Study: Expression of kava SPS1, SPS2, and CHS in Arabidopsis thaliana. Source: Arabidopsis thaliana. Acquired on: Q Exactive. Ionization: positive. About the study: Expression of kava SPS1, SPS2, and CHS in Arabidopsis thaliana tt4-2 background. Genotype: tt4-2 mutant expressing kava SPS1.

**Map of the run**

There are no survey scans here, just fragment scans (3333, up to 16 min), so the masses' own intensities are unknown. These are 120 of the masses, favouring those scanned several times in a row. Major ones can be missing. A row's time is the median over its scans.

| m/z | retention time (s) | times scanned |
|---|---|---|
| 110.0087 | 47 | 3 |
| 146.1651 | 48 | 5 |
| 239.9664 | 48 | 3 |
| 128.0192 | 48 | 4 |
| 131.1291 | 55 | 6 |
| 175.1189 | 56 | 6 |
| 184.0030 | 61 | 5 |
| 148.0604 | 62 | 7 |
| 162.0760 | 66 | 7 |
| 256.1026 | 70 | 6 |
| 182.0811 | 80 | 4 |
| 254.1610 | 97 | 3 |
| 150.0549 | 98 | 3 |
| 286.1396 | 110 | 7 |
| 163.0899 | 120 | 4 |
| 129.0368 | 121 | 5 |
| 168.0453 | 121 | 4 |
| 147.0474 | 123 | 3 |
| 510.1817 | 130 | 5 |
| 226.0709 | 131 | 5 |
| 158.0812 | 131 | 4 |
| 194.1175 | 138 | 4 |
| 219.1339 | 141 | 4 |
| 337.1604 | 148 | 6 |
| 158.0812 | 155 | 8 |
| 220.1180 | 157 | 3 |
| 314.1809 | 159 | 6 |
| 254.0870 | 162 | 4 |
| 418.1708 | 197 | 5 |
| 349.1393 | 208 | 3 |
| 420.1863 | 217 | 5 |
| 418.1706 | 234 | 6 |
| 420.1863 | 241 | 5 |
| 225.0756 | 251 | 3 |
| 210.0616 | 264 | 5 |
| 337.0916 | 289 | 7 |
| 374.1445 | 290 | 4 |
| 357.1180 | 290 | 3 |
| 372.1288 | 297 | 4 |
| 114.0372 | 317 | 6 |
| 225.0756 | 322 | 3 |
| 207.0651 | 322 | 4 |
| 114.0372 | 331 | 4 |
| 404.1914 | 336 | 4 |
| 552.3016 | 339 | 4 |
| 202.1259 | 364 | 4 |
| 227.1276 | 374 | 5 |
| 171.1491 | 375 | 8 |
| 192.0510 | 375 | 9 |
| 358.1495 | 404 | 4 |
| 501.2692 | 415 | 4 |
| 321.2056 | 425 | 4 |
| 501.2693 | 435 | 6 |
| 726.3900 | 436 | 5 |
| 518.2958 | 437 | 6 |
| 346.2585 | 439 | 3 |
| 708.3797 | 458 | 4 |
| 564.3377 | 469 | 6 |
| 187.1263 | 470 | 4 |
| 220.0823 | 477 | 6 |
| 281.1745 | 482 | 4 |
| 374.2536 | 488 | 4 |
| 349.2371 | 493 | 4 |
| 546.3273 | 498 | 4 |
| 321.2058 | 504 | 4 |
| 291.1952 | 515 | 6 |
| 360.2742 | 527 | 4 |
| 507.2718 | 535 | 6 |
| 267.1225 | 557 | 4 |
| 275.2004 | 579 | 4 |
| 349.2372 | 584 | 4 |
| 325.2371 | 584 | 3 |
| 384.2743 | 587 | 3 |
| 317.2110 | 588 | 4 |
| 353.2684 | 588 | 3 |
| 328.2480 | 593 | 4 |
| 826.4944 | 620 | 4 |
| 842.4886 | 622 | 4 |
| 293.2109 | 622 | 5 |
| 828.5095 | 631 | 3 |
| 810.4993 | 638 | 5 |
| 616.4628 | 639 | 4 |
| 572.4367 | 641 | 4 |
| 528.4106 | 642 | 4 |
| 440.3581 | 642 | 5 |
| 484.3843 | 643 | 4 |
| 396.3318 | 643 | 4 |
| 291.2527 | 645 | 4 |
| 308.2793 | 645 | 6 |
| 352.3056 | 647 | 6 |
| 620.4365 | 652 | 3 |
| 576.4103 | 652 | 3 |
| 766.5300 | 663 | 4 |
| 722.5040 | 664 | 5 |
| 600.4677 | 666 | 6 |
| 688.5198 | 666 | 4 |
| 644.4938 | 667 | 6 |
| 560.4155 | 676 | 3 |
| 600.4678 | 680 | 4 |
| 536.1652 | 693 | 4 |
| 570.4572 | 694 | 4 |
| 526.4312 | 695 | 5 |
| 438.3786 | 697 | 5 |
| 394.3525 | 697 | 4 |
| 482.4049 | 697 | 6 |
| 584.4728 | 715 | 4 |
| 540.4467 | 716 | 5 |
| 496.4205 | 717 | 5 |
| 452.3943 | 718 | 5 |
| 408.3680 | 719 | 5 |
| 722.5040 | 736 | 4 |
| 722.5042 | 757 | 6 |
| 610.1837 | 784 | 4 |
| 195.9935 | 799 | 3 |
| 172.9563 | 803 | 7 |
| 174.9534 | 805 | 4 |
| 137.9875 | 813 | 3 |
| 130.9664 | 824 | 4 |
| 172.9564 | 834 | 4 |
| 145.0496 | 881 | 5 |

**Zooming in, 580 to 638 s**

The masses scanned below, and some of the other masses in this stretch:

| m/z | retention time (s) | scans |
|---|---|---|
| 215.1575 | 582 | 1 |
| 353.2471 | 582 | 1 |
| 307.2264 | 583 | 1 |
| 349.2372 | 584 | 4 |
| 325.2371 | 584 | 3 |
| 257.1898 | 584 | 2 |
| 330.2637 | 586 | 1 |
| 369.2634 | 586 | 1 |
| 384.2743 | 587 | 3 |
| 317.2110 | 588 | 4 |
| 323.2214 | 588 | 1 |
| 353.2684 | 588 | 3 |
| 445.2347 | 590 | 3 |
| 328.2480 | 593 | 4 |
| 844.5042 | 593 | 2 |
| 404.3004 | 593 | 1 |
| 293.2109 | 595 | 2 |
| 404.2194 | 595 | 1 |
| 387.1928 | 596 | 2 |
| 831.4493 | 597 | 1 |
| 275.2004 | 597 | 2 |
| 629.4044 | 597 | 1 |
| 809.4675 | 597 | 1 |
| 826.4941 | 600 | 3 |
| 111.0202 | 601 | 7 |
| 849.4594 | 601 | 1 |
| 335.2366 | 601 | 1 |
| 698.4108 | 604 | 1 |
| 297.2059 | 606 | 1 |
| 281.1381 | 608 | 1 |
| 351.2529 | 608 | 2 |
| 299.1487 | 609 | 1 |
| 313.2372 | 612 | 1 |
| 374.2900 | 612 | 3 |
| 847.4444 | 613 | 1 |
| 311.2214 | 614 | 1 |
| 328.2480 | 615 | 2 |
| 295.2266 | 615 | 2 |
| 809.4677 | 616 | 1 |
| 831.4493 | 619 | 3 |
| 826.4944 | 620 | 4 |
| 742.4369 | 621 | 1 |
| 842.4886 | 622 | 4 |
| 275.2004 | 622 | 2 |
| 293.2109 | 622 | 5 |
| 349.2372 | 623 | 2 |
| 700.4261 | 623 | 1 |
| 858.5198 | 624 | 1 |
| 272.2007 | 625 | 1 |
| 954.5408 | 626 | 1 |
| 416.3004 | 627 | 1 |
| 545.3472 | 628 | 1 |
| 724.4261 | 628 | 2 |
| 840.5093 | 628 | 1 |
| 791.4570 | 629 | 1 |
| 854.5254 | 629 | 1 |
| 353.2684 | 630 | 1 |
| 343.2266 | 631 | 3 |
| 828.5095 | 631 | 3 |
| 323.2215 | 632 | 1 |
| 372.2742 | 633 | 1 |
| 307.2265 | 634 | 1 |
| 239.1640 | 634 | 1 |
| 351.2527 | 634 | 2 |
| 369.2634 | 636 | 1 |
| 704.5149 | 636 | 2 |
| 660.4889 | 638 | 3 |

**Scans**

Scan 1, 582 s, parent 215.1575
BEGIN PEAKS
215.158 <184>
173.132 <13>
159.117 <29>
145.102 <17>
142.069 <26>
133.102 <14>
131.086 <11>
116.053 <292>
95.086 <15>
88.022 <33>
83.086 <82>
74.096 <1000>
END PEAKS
Likely 3-cyclohexyl-1,1-diethylthiourea, CCN(CC)C(=S)NC1CCCCC1 (C11H22N2S, [M+H]+). Estimated probability 0.77. Likely class: Thioureas.
Possible structures for C11H22N2S [M+H]+ (probability): 3-cyclohexyl-1,1-diethylthiourea, CCN(CC)C(=S)NC1CCCCC1: 0.77; none of these: 0.23
Peaks: 215.158 = precursor; 116.053 = C5H10NS+ (loss of C6H13N); 83.086 = C6H11+; 74.096 = C4H12N+

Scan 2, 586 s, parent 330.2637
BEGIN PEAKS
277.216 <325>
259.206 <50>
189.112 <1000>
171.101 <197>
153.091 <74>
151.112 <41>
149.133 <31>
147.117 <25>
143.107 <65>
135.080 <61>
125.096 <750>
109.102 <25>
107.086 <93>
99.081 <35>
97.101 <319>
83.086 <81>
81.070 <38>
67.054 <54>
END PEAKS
Likely formula C18H32O4 ([M+NH4]+, ion C18H36NO4+). Estimated probability 0.73.
Possible structures for C18H32O4 [M+NH4]+ (probability): 9-[(Z)-non-2-enoxy]-9-oxononanoic acid, CCCCCCC=CCOC(=O)CCCCCCCC(=O)O: 0.49; none of these: 0.51
Peaks: 277.216 = C18H29O2+ (loss of 2 H2O + NH3); 259.206 = C18H27O+; 189.112 = C9H17O4+; 171.101 = C9H15O3+; 153.091 = C9H13O2+; 151.112 = C10H15O+; 143.107 = C8H15O2+; 135.080 = C9H11O+; 125.096 = C8H13O+; 107.086 = C8H11+; 97.101 = C7H13+; 83.086 = C6H11+; 67.054 = C5H7+

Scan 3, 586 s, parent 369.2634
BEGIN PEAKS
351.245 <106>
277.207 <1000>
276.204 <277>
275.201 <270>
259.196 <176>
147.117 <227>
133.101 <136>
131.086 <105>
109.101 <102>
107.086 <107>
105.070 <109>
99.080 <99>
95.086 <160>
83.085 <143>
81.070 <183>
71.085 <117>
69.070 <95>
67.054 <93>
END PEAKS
Tentative composition C21H37O5+. Estimated probability 0.78.
Peaks: 275.201 = C18H27O2+; 147.117 = C11H15+; 133.101 = C10H13+; 131.086 = C10H11+; 109.101 = C8H13+; 107.086 = C8H11+; 105.070 = C8H9+; 99.080 = C6H11O+; 95.086 = C7H11+; 83.085 = C6H11+; 81.070 = C6H9+; 71.085 = C5H11+; 69.070 = C5H9+; 67.054 = C5H7+

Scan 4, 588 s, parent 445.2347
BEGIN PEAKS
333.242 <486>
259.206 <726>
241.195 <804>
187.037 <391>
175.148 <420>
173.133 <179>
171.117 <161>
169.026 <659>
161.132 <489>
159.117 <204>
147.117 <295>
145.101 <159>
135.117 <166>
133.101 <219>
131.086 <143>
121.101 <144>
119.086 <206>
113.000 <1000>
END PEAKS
Likely formula C22H37O7P ([M+H]+, ion C22H38O7P+). Estimated probability 0.84.
Possible structures for C22H37O7P [M+H]+ (probability): CCC=CCC=CCC=CCC=CCCCCC(=O)OCC(O)COP(=O)(O)OC (in silico): 0.08; CCC=CCC=CCC=CCC=CCCCCC(=O)OC(CO)COP(=O)(O)OC (in silico): 0.03; none of these: 0.89
Peaks: 333.242 = C21H33O3+; 259.206 = C18H27O+; 241.195 = C18H25+; 187.037 = C4H12O6P+; 175.148 = C13H19+; 173.133 = C13H17+; 171.117 = C13H15+; 169.026 = C4H10O5P+; 161.132 = C12H17+; 159.117 = C12H15+; 147.117 = C11H15+; 145.101 = C11H13+; 135.117 = C10H15+; 133.101 = C10H13+; 131.086 = C10H11+; 121.101 = C9H13+; 119.086 = C9H11+; 113.000 = CH6O4P+

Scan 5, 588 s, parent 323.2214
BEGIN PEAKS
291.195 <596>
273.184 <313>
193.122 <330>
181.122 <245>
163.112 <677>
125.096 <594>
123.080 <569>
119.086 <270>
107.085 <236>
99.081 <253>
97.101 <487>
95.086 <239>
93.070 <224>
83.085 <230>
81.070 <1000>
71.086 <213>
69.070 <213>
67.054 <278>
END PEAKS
A weak lead: FA 18:4;O2 methyl ester, C19H30O4, [M+H]+. Estimated probability 0.67.
Peaks: 291.195 = C18H27O3+ (loss of CH4O); 273.184 = C18H25O2+; 193.122 = C12H17O2+; 181.122 = C11H17O2+; 163.112 = C11H15O+; 125.096 = C8H13O+; 123.080 = C8H11O+; 119.086 = C9H11+; 107.085 = C8H11+; 99.081 = C6H11O+; 97.101 = C7H13+; 95.086 = C7H11+; 93.070 = C7H9+; 83.085 = C6H11+; 81.070 = C6H9+; 71.086 = C5H11+; 69.070 = C5H9+; 67.054 = C5H7+

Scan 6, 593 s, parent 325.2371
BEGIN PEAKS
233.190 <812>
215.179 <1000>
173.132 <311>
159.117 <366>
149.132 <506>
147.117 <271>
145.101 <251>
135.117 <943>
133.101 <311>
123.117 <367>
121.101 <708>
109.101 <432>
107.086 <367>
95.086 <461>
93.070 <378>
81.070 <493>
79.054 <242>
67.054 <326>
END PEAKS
Likely the lipid MG 16:3 (C19H32O4, [M+H]+). Estimated probability 0.88.
Peaks: 233.190 = C16H25O+ (loss of C3H8O3); 215.179 = C16H23+; 173.132 = C13H17+; 159.117 = C12H15+; 149.132 = C11H17+; 147.117 = C11H15+; 145.101 = C11H13+; 135.117 = C10H15+; 133.101 = C10H13+; 123.117 = C9H15+; 121.101 = C9H13+; 109.101 = C8H13+; 107.086 = C8H11+; 95.086 = C7H11+; 93.070 = C7H9+; 81.070 = C6H9+; 79.054 = C6H7+; 67.054 = C5H7+

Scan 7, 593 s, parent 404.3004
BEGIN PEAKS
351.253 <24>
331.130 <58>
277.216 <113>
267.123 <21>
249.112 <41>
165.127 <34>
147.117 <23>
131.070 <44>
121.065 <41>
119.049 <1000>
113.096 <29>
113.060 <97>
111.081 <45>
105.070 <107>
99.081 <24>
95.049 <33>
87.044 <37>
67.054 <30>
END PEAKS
Tentative composition C21H42NO6+. The call may need more than this one scan. Estimated probability 0.70.
Peaks: 277.216 = C18H29O2+; 131.070 = C6H11O3+; 121.065 = C8H9O+; 119.049 = C8H7O+; 113.060 = C6H9O2+; 111.081 = C7H11O+; 105.070 = C8H9+

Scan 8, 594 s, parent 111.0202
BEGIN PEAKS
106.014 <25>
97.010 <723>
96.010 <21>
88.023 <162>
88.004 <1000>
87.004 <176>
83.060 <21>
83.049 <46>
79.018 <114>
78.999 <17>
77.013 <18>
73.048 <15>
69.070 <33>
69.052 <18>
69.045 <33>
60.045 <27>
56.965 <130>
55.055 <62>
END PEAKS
No confident match or formula.

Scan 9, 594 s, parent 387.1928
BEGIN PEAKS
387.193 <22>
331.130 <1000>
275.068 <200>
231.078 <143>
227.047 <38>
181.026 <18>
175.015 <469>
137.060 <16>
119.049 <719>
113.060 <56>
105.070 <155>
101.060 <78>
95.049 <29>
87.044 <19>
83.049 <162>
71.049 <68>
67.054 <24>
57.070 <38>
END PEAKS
Tentative composition C21H27N2O5+. This scan alone may not settle the call.

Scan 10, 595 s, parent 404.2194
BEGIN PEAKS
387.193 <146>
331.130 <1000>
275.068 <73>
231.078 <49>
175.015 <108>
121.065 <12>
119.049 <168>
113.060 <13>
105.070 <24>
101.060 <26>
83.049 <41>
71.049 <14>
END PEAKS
Likely metal adduct ion. Estimated probability 0.57.

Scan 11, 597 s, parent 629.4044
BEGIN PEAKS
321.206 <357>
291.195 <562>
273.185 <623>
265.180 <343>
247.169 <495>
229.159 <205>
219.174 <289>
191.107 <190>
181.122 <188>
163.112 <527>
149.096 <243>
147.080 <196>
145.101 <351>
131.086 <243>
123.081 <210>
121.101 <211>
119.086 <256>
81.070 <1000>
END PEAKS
Composition C37H57O8+; not identified further. Estimated probability 0.94.
Peaks: 321.206 = C19H29O4+; 291.195 = C18H27O3+; 273.185 = C18H25O2+; 265.180 = C16H25O3+; 247.169 = C16H23O2+; 229.159 = C16H21O+; 219.174 = C15H23O+; 191.107 = C12H15O2+; 181.122 = C11H17O2+; 163.112 = C11H15O+; 149.096 = C10H13O+; 147.080 = C10H11O+; 145.101 = C11H13+; 131.086 = C10H11+; 123.081 = C8H11O+; 121.101 = C9H13+; 119.086 = C9H11+; 81.070 = C6H9+

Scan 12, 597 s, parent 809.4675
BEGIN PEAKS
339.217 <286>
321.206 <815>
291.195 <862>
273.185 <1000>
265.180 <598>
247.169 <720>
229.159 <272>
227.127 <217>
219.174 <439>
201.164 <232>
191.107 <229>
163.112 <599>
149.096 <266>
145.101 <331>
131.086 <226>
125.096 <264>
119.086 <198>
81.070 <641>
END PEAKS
Likely formula C43H68O14 ([M+H]+, ion C43H69O14+). Estimated probability 0.83.
Peaks: 339.217 = C19H31O5+; 321.206 = C19H29O4+; 291.195 = C18H27O3+; 273.185 = C18H25O2+; 265.180 = C16H25O3+; 247.169 = C16H23O2+; 229.159 = C16H21O+; 227.127 = C12H19O4+; 219.174 = C15H23O+; 201.164 = C15H21+; 191.107 = C12H15O2+; 163.112 = C11H15O+; 149.096 = C10H13O+; 145.101 = C11H13+; 131.086 = C10H11+; 125.096 = C8H13O+; 119.086 = C9H11+; 81.070 = C6H9+

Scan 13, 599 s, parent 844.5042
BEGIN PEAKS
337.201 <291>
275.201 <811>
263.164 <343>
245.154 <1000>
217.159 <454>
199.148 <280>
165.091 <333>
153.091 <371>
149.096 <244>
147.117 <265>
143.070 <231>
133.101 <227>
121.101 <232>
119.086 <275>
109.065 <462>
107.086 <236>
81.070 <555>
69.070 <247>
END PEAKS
Tentative composition C43H74NO15+. Estimated probability 0.76.
Peaks: 337.201 = C19H29O5+; 275.201 = C18H27O2+; 263.164 = C16H23O3+; 245.154 = C16H21O2+; 217.159 = C15H21O+; 199.148 = C15H19+; 165.091 = C10H13O2+; 153.091 = C9H13O2+; 149.096 = C10H13O+; 147.117 = C11H15+; 143.070 = C7H11O3+; 133.101 = C10H13+; 121.101 = C9H13+; 119.086 = C9H11+; 109.065 = C7H9O+; 107.086 = C8H11+; 81.070 = C6H9+; 69.070 = C5H9+

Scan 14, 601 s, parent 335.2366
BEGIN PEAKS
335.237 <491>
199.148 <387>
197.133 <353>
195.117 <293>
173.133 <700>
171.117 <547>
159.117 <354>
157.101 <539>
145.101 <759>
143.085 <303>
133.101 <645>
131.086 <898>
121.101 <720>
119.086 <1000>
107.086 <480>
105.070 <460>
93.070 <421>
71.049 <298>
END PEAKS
Tentative composition C24H31O+. Estimated probability 0.59.
Peaks: 335.237 = precursor; 199.148 = C15H19+; 197.133 = C15H17+; 195.117 = C15H15+; 173.133 = C13H17+; 171.117 = C13H15+; 159.117 = C12H15+; 157.101 = C12H13+; 145.101 = C11H13+; 143.085 = C11H11+; 133.101 = C10H13+; 131.086 = C10H11+; 121.101 = C9H13+; 119.086 = C9H11+; 107.086 = C8H11+; 105.070 = C8H9+; 93.070 = C7H9+; 71.049 = C4H7O+

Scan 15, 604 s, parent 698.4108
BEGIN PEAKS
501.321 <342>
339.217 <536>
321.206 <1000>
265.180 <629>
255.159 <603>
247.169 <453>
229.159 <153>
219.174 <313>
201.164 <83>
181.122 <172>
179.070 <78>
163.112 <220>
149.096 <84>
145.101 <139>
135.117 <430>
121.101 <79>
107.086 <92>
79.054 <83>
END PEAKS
Likely formula C36H56O12 ([M+NH4]+, ion C36H60NO12+). Estimated probability 0.95.
Peaks: 501.321 = C30H45O6+; 339.217 = C19H31O5+; 321.206 = C19H29O4+; 265.180 = C16H25O3+; 255.159 = C14H23O4+; 247.169 = C16H23O2+; 229.159 = C16H21O+; 219.174 = C15H23O+; 201.164 = C15H21+; 181.122 = C11H17O2+; 179.070 = C10H11O3+; 163.112 = C11H15O+; 149.096 = C10H13O+; 145.101 = C11H13+; 135.117 = C10H15+; 121.101 = C9H13+; 107.086 = C8H11+; 79.054 = C6H7+

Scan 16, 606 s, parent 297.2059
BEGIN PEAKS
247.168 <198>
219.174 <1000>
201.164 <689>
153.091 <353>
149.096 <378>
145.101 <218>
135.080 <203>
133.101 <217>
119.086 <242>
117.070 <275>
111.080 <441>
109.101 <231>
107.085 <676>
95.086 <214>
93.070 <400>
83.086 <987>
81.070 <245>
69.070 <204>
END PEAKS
Composition C17H29O4+; not identified further. Estimated probability 0.97.
Peaks: 219.174 = C15H23O+ (loss of C2H6O3); 201.164 = C15H21+; 153.091 = C9H13O2+; 149.096 = C10H13O+; 145.101 = C11H13+; 135.080 = C9H11O+; 133.101 = C10H13+; 119.086 = C9H11+; 117.070 = C9H9+; 111.080 = C7H11O+; 109.101 = C8H13+; 107.085 = C8H11+; 95.086 = C7H11+; 93.070 = C7H9+; 83.086 = C6H11+; 81.070 = C6H9+; 69.070 = C5H9+

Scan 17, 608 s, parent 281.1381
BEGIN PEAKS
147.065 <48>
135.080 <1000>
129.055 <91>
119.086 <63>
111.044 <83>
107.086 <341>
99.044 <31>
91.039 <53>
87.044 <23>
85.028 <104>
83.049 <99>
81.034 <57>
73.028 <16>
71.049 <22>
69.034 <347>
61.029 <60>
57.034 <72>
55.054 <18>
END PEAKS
Composition C15H21O5+; not identified further. Estimated probability 1.00.
Possible structures for C15H22O6 [M+H-H2O]+ (probability): Cc1ccc(C2OC(CO)C(O)C(C(O)CO)O2)cc1C: 0.27; Cc1ccc(C2OCC(O)C(C(O)C(O)CO)O2)cc1C: 0.09; Cc1ccc(C2OCC(O)C(C(O)C(O)CO)O2)c(C)c1: 0.07; none of these: 0.57
Peaks: 147.065 = C6H11O4+; 135.080 = C9H11O+; 129.055 = C6H9O3+; 119.086 = C9H11+; 111.044 = C6H7O2+; 107.086 = C8H11+; 91.039 = C3H7O3+; 85.028 = C4H5O2+; 83.049 = C5H7O+; 81.034 = C5H5O+; 69.034 = C4H5O+; 61.029 = C2H5O2+; 57.034 = C3H5O+

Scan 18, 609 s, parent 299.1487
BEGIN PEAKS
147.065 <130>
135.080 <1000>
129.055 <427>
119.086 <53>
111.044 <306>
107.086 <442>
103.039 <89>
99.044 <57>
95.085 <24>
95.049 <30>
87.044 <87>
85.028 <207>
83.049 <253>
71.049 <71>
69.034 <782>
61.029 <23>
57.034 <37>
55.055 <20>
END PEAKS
Likely formula C15H22O6 ([M+H]+, ion C15H23O6+). Estimated probability 0.98.
Possible structures for C15H22O6 [M+H]+ (probability): Cc1ccc(C2OCC(O)C(C(O)C(O)CO)O2)cc1C: 0.14; Cc1ccc(C2OC(CO)C(O)C(C(O)CO)O2)cc1C: 0.11; Cc1ccc(C2OCC(O)C(C(O)C(O)CO)O2)c(C)c1: 0.05; none of these: 0.70
Peaks: 147.065 = C6H11O4+; 135.080 = C9H11O+; 129.055 = C6H9O3+; 119.086 = C9H11+; 111.044 = C6H7O2+; 107.086 = C8H11+; 103.039 = C4H7O3+; 99.044 = C5H7O2+; 87.044 = C4H7O2+; 85.028 = C4H5O2+; 83.049 = C5H7O+; 71.049 = C4H7O+; 69.034 = C4H5O+

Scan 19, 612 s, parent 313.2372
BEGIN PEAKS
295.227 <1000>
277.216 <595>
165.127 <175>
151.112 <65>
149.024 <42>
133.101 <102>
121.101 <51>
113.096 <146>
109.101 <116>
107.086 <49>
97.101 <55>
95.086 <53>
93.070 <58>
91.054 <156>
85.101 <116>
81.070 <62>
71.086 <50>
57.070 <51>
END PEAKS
Likely formula C18H32O4 ([M+H]+, ion C18H33O4+). Estimated probability 0.89.
Peaks: 295.227 = C18H31O3+ (loss of H2O); 277.216 = C18H29O2+ (loss of 2 H2O); 165.127 = C11H17O+; 151.112 = C10H15O+; 133.101 = C10H13+; 121.101 = C9H13+; 113.096 = C7H13O+; 109.101 = C8H13+; 107.086 = C8H11+; 97.101 = C7H13+; 95.086 = C7H11+; 93.070 = C7H9+; 91.054 = C7H7+; 85.101 = C6H13+; 81.070 = C6H9+; 71.086 = C5H11+; 57.070 = C4H9+

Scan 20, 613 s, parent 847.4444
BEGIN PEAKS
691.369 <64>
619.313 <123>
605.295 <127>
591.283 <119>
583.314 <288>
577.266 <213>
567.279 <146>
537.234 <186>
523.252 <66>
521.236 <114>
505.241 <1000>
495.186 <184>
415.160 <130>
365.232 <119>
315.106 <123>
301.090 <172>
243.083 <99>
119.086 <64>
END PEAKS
Tentative composition C43H68NaO15+. Estimated probability 0.57.
Peaks: 691.369 = C37H55O12+; 619.313 = C33H47O11+; 577.266 = C30H41O11+; 537.234 = C27H37O11+; 523.252 = C25H40NaO10+; 521.236 = C25H38NaO10+; 505.241 = C25H38NaO9+; 495.186 = C24H31O11+; 415.160 = C19H27O10+; 365.232 = C21H33O5+; 315.106 = C12H20NaO8+; 301.090 = C11H18NaO8+; 243.083 = C9H16NaO6+; 119.086 = C9H11+

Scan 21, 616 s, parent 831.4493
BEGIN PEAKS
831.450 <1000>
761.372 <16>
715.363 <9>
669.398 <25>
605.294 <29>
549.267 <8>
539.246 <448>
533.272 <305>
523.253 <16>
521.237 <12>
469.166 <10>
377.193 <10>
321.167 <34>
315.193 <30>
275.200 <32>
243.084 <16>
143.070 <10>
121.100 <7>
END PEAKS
Likely formula C43H68O14 ([M+Na]+, ion C43H68NaO14+). Estimated probability 0.90.
Peaks: 831.450 = precursor; 669.398 = C37H58NaO9+; 539.246 = C25H40NaO11+; 533.272 = C27H42NaO9+; 321.167 = C16H26NaO5+; 315.193 = C18H28NaO3+; 275.200 = C18H27O2+

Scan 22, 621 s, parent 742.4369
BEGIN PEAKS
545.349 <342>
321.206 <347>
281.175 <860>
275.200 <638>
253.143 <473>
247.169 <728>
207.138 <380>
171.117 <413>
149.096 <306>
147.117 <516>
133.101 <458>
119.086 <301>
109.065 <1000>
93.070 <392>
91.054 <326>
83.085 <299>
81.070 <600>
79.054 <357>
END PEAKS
Likely formula C38H60O13 ([M+NH4]+, ion C38H64NO13+). Estimated probability 0.95.
Peaks: 545.349 = C32H49O7+; 321.206 = C19H29O4+; 281.175 = C16H25O4+; 275.200 = C18H27O2+; 253.143 = C14H21O4+; 247.169 = C16H23O2+; 207.138 = C13H19O2+; 171.117 = C13H15+; 149.096 = C10H13O+; 147.117 = C11H15+; 133.101 = C10H13+; 119.086 = C9H11+; 109.065 = C7H9O+; 93.070 = C7H9+; 91.054 = C7H7+; 83.085 = C6H11+; 81.070 = C6H9+; 79.054 = C6H7+

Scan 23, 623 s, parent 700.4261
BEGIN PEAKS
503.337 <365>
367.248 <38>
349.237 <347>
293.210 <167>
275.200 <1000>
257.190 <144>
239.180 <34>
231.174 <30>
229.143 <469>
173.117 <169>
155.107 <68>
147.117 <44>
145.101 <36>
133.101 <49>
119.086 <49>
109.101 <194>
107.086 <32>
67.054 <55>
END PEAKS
Likely formula C36H58O12 ([M+NH4]+, ion C36H62NO12+). Estimated probability 0.93.
Peaks: 503.337 = C30H47O6+; 349.237 = C21H33O4+; 275.200 = C18H27O2+; 257.190 = C18H25O+; 229.143 = C12H21O4+; 173.117 = C9H17O3+; 155.107 = C9H15O2+; 147.117 = C11H15+; 133.101 = C10H13+; 119.086 = C9H11+; 109.101 = C8H13+; 67.054 = C5H7+

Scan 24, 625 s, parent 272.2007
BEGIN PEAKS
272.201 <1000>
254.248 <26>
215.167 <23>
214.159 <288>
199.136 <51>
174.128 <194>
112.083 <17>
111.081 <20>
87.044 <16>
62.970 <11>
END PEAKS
Tentative composition C18H26NO+. Estimated probability 0.84.
Peaks: 272.201 = precursor; 214.159 = C15H20N+ (loss of C3H6O); 199.136 = C14H17N+•; 174.128 = C12H16N+ (loss of C6H10O); 111.081 = C7H11O+

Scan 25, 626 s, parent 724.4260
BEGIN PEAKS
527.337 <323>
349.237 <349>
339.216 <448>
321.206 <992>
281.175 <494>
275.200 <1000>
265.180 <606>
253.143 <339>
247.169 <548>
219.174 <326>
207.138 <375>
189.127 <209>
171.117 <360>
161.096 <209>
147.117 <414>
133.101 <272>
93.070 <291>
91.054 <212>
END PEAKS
Likely formula C38H58O12 ([M+NH4]+, ion C38H62NO12+). Estimated probability 0.95.
Peaks: 527.337 = C32H47O6+; 349.237 = C21H33O4+; 339.216 = C19H31O5+; 321.206 = C19H29O4+; 281.175 = C16H25O4+; 275.200 = C18H27O2+; 265.180 = C16H25O3+; 253.143 = C14H21O4+; 247.169 = C16H23O2+; 219.174 = C15H23O+; 207.138 = C13H19O2+; 189.127 = C13H17O+; 171.117 = C13H15+; 161.096 = C11H13O+; 147.117 = C11H15+; 133.101 = C10H13+; 93.070 = C7H9+; 91.054 = C7H7+

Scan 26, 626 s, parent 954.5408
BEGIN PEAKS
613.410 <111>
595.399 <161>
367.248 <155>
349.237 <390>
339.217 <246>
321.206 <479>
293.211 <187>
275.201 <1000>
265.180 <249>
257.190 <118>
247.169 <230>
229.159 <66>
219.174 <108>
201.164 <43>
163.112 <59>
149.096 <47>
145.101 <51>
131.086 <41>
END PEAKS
Likely formula C49H76O17 ([M+NH4]+, ion C49H80NO17+). Estimated probability 0.99.
Possible structures for C49H76O17 [M+NH4]+ (probability): arabidopside C, CCC=CCC1C(=O)C=CC1CCCCCCCC(=O)OCC(COC1OC(COC2OC(CO)C(O)C(O)C2O)C(O)C(O)C1O)OC(=O)CCCCCC1C=CC(=O)C1CC=CCC: 0.43; CCC=CCC1C(=O)C=CC1CCCCCCCC(=O)OC(COC(=O)CCCCCC1C=CC(=O)C1CC=CCC)COC1OC(COC2OC(CO)C(O)C(O)C2O)C(O)C(O)C1O: 0.13; none of these: 0.44
Peaks: 613.410 = C37H57O7+; 595.399 = C37H55O6+; 367.248 = C21H35O5+; 349.237 = C21H33O4+; 339.217 = C19H31O5+; 321.206 = C19H29O4+; 293.211 = C18H29O3+; 275.201 = C18H27O2+; 265.180 = C16H25O3+; 257.190 = C18H25O+; 247.169 = C16H23O2+; 229.159 = C16H21O+; 219.174 = C15H23O+; 201.164 = C15H21+; 163.112 = C11H15O+; 149.096 = C10H13O+; 145.101 = C11H13+; 131.086 = C10H11+

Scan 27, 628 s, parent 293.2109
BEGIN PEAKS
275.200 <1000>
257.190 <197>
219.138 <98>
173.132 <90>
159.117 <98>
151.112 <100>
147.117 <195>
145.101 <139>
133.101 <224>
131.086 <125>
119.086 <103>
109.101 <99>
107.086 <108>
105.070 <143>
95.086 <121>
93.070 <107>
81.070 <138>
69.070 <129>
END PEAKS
Composition C18H29O3+; not identified further. Estimated probability 1.00.
Peaks: 275.200 = C18H27O2+ (loss of H2O); 257.190 = C18H25O+ (loss of 2 H2O); 219.138 = C14H19O2+ (loss of C4H10O); 173.132 = C13H17+; 159.117 = C12H15+; 151.112 = C10H15O+; 147.117 = C11H15+; 145.101 = C11H13+; 133.101 = C10H13+; 131.086 = C10H11+; 119.086 = C9H11+; 109.101 = C8H13+; 107.086 = C8H11+; 105.070 = C8H9+; 95.086 = C7H11+; 93.070 = C7H9+; 81.070 = C6H9+; 69.070 = C5H9+

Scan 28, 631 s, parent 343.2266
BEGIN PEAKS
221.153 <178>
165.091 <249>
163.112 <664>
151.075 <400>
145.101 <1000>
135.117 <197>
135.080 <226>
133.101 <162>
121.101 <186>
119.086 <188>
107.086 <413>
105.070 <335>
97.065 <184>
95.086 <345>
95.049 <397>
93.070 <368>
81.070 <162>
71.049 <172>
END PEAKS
Composition C22H31O3+; not identified further. Estimated probability 1.00.
Peaks: 221.153 = C14H21O2+; 165.091 = C10H13O2+; 163.112 = C11H15O+; 151.075 = C9H11O2+; 145.101 = C11H13+; 135.117 = C10H15+; 135.080 = C9H11O+; 133.101 = C10H13+; 121.101 = C9H13+; 119.086 = C9H11+; 107.086 = C8H11+; 105.070 = C8H9+; 97.065 = C6H9O+; 95.086 = C7H11+; 95.049 = C6H7O+; 93.070 = C7H9+; 81.070 = C6H9+; 71.049 = C4H7O+

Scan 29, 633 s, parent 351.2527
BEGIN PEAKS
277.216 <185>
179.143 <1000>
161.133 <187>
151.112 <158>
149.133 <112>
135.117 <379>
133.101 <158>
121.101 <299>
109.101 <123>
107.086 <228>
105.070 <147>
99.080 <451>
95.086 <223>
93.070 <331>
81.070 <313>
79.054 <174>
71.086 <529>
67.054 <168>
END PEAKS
Composition C21H35O4+; not identified further. Estimated probability 1.00.
Peaks: 277.216 = C18H29O2+ (loss of C3H6O2); 179.143 = C12H19O+; 161.133 = C12H17+; 151.112 = C10H15O+; 149.133 = C11H17+; 135.117 = C10H15+; 133.101 = C10H13+; 121.101 = C9H13+; 109.101 = C8H13+; 107.086 = C8H11+; 105.070 = C8H9+; 99.080 = C6H11O+; 95.086 = C7H11+; 93.070 = C7H9+; 81.070 = C6H9+; 79.054 = C6H7+; 71.086 = C5H11+; 67.054 = C5H7+

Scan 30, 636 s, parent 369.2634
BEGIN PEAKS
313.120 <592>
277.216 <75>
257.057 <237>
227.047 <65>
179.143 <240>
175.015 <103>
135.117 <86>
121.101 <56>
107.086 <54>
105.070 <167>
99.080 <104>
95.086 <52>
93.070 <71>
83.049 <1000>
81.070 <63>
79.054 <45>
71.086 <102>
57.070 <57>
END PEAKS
A weak lead: MG 18:3;O, C21H36O5, [M+H]+. Estimated probability 0.52.
Peaks: 277.216 = C18H29O2+ (loss of C3H8O3); 179.143 = C12H19O+; 135.117 = C10H15+; 121.101 = C9H13+; 107.086 = C8H11+; 105.070 = C8H9+; 99.080 = C6H11O+; 95.086 = C7H11+; 93.070 = C7H9+; 83.049 = C5H7O+; 81.070 = C6H9+; 79.054 = C6H7+; 71.086 = C5H11+; 57.070 = C4H9+

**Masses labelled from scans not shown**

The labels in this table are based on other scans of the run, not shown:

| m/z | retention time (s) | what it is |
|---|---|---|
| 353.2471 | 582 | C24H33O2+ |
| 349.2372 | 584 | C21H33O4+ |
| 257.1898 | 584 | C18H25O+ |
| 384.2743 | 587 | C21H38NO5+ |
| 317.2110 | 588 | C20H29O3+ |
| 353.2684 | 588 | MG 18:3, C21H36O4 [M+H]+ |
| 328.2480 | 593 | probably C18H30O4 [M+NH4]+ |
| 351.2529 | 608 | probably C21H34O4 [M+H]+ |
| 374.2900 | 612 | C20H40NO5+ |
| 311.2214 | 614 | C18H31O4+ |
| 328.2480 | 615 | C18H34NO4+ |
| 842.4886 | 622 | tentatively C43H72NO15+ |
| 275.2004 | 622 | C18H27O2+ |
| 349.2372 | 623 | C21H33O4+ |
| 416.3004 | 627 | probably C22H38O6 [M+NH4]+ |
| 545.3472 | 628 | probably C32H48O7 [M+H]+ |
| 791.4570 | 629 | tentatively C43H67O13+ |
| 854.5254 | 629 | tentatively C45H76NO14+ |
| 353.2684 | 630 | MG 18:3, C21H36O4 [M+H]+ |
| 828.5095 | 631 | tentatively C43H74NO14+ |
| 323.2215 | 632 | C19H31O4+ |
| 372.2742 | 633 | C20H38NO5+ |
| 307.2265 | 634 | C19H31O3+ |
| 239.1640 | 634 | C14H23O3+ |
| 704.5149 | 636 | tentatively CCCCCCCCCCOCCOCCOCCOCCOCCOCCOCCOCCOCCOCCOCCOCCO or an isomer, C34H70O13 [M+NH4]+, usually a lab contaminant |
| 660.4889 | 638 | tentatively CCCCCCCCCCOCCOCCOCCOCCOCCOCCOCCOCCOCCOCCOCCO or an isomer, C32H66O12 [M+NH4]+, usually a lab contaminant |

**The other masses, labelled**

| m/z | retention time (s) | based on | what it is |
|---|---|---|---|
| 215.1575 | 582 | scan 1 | likely 3-cyclohexyl-1,1-diethylthiourea, C11H22N2S [M+H]+, usually a lab contaminant |
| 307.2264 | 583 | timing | probably [M+H-H2O]+ of the molecule that gives 325.2371 (likely MG 16:3) |
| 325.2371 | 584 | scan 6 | likely MG 16:3, C19H32O4 [M+H]+ |
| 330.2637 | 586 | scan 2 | probably C18H32O4 [M+NH4]+ |
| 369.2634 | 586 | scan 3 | tentatively C21H37O5+ |
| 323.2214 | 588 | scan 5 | tentatively FA 18:4;O2 methyl ester, C19H30O4 [M+H]+ |
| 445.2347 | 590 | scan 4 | probably C22H37O7P [M+H]+ |
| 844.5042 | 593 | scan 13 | tentatively C43H74NO15+ |
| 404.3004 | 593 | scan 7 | tentatively C21H42NO6+ |
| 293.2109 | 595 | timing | probably [M+H-H2O]+ of the molecule that gives 328.2480 (C18H30O4) |
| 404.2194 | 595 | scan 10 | probably a metal adduct ion |
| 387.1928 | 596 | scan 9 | tentatively C21H27N2O5+ |
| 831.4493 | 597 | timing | probably [M+Na]+ of the molecule that gives 809.4675 (C43H68O14) |
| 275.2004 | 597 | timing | probably [M+H-2H2O]+ of the molecule that gives 328.2480 (C18H30O4) |
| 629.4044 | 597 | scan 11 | C37H57O8+ |
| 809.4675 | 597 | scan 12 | probably C43H68O14 [M+H]+ |
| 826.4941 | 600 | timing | probably [M+NH4]+ of the molecule that gives 809.4675 (C43H68O14) |
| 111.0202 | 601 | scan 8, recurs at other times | unknown (perhaps background, or a peak's tail) |
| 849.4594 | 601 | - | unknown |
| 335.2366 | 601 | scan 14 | tentatively C24H31O+ |
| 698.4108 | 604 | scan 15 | probably C36H56O12 [M+NH4]+ |
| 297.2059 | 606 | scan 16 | C17H29O4+ |
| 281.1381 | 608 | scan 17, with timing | probably [M+H-H2O]+ of the molecule that gives 299.1487 (C15H22O6) |
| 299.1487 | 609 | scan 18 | probably C15H22O6 [M+H]+ |
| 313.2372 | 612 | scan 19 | probably C18H32O4 [M+H]+ |
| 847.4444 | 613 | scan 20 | tentatively C43H68NaO15+ |
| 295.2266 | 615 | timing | probably [M+H-H2O]+ of the molecule that gives 313.2372 (C18H32O4) |
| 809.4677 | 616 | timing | probably [M+H]+ of the molecule that gives 831.4493 (C43H68O14) |
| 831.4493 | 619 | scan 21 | probably C43H68O14 [M+Na]+ |
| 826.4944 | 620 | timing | probably [M+NH4]+ of the molecule that gives 831.4493 (C43H68O14) |
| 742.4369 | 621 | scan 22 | probably C38H60O13 [M+NH4]+ |
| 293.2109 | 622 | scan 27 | C18H29O3+ |
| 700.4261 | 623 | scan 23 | probably C36H58O12 [M+NH4]+ |
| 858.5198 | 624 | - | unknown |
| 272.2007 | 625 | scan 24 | tentatively C18H26NO+ |
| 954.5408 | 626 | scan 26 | probably C49H76O17 [M+NH4]+ |
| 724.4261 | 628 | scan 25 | probably C38H58O12 [M+NH4]+ |
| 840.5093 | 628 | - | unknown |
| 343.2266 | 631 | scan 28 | C22H31O3+ |
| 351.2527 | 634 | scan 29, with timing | probably [M+H-H2O]+ of the molecule that gives 369.2634 (tentatively MG 18:3;O) |
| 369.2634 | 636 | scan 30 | tentatively MG 18:3;O, C21H36O5 [M+H]+ |

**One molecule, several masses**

- At 584 s, 2 masses probably come from one molecule, likely MG 16:3 (C19H32O4): 325.2371 [M+H]+ and 307.2264 [M+H-H2O]+.
- At 593 s, 3 masses probably come from one molecule, C18H30O4: 328.2480 [M+NH4]+, 293.2109 [M+H-H2O]+ and 275.2004 [M+H-2H2O]+.
- At 597 s, 3 masses probably come from one molecule, C43H68O14: 809.4675 [M+H]+, 831.4493 [M+Na]+ and 826.4941 [M+NH4]+.
- At 609 s, 2 masses probably come from one molecule, C15H22O6: 299.1487 [M+H]+ and 281.1381 [M+H-H2O]+.
- At 612 s, 2 masses probably come from one molecule, C18H32O4: 313.2372 [M+H]+ and 295.2266 [M+H-H2O]+.
- At 619 s, 3 masses probably come from one molecule, C43H68O14: 831.4493 [M+Na]+, 809.4677 [M+H]+ and 826.4944 [M+NH4]+.
- At 636 s, 2 masses probably come from one molecule, tentatively MG 18:3;O (C21H36O5): 369.2634 [M+H]+ and 351.2527 [M+H-H2O]+.